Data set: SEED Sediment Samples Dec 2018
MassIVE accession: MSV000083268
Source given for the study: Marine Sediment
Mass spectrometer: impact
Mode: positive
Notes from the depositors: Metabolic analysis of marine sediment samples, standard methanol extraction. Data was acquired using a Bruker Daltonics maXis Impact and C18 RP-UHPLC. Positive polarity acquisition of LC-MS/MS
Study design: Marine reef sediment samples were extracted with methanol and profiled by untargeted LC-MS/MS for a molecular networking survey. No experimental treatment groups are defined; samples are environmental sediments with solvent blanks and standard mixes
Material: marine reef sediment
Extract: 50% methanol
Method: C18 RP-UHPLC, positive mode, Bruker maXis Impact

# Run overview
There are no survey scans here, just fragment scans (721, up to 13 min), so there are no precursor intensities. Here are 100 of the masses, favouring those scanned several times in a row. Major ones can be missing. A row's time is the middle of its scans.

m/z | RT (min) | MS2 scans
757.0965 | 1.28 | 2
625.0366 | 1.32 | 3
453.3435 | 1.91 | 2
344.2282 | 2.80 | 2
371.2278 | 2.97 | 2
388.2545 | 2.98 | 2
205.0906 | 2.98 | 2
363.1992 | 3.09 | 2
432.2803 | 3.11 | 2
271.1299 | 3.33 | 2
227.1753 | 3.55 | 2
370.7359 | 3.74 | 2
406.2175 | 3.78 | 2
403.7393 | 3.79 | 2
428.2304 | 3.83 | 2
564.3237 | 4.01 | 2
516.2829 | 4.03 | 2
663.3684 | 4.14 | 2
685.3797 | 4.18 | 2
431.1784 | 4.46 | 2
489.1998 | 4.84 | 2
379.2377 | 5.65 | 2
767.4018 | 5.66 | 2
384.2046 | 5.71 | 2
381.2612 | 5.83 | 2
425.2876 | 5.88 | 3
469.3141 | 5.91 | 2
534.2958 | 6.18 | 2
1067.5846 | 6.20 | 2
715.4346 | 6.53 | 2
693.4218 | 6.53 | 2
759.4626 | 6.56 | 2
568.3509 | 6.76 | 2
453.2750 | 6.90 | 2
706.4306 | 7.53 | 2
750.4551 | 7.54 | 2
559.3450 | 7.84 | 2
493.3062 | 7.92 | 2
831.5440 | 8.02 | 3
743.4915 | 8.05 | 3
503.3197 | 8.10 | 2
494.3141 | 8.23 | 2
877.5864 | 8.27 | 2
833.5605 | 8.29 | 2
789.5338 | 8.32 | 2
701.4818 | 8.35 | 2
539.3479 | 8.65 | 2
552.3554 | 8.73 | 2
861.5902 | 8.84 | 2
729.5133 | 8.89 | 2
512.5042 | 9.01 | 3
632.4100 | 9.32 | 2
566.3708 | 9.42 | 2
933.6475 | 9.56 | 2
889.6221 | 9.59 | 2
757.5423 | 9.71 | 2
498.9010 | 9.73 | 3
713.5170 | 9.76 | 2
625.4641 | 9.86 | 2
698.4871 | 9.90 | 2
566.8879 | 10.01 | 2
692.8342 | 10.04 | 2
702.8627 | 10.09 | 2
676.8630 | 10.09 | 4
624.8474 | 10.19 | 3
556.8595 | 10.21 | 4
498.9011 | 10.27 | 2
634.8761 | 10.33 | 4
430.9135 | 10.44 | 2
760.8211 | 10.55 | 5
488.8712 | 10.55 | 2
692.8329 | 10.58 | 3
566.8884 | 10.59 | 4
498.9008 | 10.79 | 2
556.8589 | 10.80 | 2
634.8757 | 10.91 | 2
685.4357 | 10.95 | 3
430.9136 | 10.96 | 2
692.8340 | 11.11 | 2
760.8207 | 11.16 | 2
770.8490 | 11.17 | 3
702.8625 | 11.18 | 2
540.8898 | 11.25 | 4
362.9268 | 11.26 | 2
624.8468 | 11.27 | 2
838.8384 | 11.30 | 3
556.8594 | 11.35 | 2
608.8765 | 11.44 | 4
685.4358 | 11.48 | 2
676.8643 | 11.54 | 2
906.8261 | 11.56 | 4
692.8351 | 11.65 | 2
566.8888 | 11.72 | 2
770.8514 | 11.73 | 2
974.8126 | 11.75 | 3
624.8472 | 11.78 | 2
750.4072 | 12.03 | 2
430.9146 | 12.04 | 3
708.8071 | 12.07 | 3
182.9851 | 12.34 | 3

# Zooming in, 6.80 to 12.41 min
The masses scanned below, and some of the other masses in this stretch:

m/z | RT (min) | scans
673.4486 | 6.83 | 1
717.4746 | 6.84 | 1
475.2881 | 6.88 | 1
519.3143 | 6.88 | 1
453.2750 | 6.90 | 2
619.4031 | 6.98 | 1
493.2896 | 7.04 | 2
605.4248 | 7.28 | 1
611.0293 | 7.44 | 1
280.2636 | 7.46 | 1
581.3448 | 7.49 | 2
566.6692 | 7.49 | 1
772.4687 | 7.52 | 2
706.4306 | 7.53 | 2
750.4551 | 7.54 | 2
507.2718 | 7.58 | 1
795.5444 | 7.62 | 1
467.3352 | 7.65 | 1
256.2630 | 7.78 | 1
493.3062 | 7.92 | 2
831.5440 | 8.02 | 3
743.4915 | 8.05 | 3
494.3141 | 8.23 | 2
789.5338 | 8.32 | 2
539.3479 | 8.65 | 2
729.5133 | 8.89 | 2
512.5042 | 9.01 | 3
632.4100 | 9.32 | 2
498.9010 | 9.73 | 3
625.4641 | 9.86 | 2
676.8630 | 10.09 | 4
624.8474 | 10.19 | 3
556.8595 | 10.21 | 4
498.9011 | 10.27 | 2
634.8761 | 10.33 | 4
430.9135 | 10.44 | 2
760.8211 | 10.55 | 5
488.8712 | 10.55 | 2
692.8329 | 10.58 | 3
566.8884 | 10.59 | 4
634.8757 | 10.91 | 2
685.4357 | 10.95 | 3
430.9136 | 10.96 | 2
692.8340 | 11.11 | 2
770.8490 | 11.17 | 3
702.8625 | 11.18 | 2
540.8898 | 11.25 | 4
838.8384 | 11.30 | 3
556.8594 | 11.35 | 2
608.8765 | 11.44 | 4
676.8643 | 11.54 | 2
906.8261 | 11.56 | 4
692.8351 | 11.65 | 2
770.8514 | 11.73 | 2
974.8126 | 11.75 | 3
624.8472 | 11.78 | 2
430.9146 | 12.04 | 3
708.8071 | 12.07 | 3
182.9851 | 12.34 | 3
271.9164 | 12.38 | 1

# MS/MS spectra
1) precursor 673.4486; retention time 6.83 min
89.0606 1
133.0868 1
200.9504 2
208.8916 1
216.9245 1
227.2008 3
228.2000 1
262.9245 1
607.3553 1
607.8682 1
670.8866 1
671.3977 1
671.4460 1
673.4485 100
Tentative composition C34H66NaO11+. The call may need more than this one scan.

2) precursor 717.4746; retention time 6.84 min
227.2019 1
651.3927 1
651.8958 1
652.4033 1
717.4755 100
Tentative composition C44H66N2O4P+. A better scan would help confirm this.

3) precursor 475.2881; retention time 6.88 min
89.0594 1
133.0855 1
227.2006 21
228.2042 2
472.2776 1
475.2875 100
Ranked ion formulas (unconfirmed): C28H43O4S+, score 0.55. If right, neutral C28H42O4S, [M+H]+.

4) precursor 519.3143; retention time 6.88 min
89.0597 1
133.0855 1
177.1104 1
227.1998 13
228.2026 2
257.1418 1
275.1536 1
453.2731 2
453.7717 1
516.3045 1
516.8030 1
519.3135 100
Low-mass fragments fit 133.0855 C6H13O3+, 89.0597 C4H9O2+.

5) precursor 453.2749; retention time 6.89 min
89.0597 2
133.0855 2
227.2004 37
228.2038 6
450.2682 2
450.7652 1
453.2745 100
Tentatively Repaglinide, CCOc1cc(CC(=O)NC(CC(C)C)c2ccccc2N2CCCCC2)ccc1C(=O)O (C27H36N2O4, [M+H]+). A better scan would help confirm this.
Candidates for C27H36N2O4 [M+H]+, with the chance of each:
  56% Repaglinide, CCOc1cc(CC(=O)NC(CC(C)C)c2ccccc2N2CCCCC2)ccc1C(=O)O
  44% other

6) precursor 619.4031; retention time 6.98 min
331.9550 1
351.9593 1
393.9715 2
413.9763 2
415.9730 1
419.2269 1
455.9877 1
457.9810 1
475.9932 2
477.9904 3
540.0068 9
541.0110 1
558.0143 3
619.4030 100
Tentative composition C30H60NaO11+.

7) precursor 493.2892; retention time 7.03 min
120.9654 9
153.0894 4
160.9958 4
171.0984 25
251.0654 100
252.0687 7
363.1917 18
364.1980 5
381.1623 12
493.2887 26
Likely formula C22H47O8P ([M+Na]+, ion C22H47NaO8P+).

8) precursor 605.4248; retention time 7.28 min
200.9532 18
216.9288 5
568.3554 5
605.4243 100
Tentative composition C30H62NaO10+. Another ion of the same compound would help confirm this.

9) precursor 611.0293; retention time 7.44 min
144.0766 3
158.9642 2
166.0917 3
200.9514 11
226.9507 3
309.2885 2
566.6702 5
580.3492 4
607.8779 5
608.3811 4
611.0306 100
Reads as inorganic or metal-containing ion. A better scan would help confirm this.

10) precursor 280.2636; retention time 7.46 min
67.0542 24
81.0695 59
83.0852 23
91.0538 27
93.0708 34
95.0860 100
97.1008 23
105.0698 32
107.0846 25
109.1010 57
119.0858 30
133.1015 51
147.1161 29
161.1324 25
A weak lead: FA 18:2 amide, C18H33NO, [M+H]+.

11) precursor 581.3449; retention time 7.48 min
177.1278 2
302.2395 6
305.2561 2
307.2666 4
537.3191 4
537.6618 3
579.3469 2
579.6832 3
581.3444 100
Tentative composition C33H50NaO7+. A better scan would help confirm this.

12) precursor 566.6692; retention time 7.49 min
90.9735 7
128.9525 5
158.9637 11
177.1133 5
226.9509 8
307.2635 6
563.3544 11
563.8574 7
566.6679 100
Reads as inorganic or metal-containing ion.

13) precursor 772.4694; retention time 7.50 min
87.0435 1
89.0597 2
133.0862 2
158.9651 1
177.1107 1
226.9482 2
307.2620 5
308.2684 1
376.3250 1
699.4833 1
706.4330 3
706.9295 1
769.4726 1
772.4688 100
Low-mass fragments fit 133.0862 C6H13O3+, 89.0597 C4H9O2+, 87.0435 C4H7O2+. Commonly read as 133.0862 (polyethylene glycol unit), 89.0597 (polyethylene glycol unit), though other structures fit.

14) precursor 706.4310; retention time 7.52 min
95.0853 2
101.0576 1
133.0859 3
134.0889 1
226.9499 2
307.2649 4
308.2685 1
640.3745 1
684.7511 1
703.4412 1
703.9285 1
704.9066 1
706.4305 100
Low-mass fragments fit 133.0859 C6H13O3+, 95.0853 C7H11+. Commonly read as 133.0859 (polyethylene glycol unit), though other structures fit.

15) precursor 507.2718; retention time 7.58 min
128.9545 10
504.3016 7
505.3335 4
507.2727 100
Ion formula C29H40NaO6+; adduct and structure open. Another ion of the same compound would help confirm this.

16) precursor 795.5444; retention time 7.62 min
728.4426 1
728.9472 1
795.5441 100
Tentative composition C39H80NaO14+. Another ion of the same compound would help confirm this.

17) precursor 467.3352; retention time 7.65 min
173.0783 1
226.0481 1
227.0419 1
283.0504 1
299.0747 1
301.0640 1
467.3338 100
Reads as siloxane background ion. A better scan would help confirm this.

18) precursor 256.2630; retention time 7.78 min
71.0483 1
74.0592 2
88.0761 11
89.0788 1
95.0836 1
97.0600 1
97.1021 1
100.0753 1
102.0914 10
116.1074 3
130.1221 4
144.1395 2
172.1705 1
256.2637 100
[M+H]+ of C16H33NO; probably Palmitamide, CCCCCCCCCCCCCCCC(N)=O or a near isomer. Likely class: Fatty Acyls.

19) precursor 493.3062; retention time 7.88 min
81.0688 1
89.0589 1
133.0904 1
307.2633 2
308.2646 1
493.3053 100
Tentative composition C30H41N2O4+. A better scan would help confirm this.

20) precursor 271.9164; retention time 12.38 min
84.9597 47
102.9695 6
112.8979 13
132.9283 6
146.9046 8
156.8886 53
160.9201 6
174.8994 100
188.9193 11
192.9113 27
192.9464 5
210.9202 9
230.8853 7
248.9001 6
Reads as inorganic or metal-containing ion.

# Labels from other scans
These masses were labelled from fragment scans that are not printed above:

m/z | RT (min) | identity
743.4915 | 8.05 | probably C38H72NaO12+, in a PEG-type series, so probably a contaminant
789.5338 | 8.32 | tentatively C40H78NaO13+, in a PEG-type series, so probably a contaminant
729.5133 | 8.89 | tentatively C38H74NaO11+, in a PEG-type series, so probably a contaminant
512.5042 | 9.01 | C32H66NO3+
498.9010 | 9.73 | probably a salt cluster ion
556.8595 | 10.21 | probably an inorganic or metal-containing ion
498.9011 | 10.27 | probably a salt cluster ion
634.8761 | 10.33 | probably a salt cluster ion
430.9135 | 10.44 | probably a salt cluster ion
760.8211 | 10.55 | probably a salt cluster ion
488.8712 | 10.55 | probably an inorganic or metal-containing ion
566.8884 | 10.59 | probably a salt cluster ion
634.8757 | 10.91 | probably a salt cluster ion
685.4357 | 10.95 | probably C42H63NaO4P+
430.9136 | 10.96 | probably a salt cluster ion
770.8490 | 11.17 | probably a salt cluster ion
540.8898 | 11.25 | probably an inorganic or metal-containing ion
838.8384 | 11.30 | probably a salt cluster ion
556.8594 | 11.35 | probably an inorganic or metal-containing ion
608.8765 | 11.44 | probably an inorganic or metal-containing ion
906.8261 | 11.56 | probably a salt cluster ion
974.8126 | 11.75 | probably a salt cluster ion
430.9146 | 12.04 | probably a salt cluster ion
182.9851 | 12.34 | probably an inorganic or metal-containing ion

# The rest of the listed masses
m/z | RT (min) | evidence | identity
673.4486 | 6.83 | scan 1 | tentatively C34H66NaO11+
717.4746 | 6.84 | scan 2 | tentatively C44H66N2O4P+
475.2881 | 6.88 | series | probably an ethoxylated polymer, in a series 44.026 Da apart in neutral mass
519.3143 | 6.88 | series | probably an ethoxylated polymer, in a series 44.026 Da apart in neutral mass
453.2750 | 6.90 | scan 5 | tentatively Repaglinide, C27H36N2O4 [M+H]+
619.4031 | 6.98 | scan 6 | tentatively C30H60NaO11+
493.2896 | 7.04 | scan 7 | probably C22H47O8P [M+Na]+
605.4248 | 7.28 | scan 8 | tentatively C30H62NaO10+
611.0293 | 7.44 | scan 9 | probably an inorganic or metal-containing ion
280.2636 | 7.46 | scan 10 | tentatively FA 18:2 amide, C18H33NO [M+H]+
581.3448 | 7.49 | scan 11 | tentatively C33H50NaO7+
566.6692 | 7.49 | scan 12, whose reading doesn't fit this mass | unlabelled
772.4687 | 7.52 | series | probably an ethoxylated polymer, in a series 44.026 Da apart in neutral mass
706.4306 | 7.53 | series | probably an ethoxylated polymer, in a series 44.026 Da apart in neutral mass
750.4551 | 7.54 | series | probably an ethoxylated polymer, in a series 44.026 Da apart in neutral mass
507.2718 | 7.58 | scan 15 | probably C29H40NaO6+
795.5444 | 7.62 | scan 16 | tentatively C39H80NaO14+
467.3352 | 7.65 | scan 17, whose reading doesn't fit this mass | unlabelled
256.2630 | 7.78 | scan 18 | likely Palmitamide or an isomer, C16H33NO [M+H]+, usually a lab contaminant
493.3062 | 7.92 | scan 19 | tentatively C30H41N2O4+
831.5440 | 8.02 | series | probably an ethoxylated polymer, in a series 44.026 Da apart in neutral mass
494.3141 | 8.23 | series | probably an ethoxylated polymer, in a series 44.026 Da apart in neutral mass
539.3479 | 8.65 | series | probably an ethoxylated polymer, in a series 44.026 Da apart in neutral mass
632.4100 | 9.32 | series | probably an ethoxylated polymer, in a series 44.026 Da apart in neutral mass
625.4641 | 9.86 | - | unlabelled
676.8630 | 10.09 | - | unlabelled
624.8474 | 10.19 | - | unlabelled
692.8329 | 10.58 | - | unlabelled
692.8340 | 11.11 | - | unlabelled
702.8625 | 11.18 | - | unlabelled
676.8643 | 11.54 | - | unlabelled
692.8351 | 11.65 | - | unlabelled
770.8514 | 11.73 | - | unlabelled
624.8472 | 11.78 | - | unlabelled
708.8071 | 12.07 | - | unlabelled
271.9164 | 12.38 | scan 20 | probably an inorganic or metal-containing ion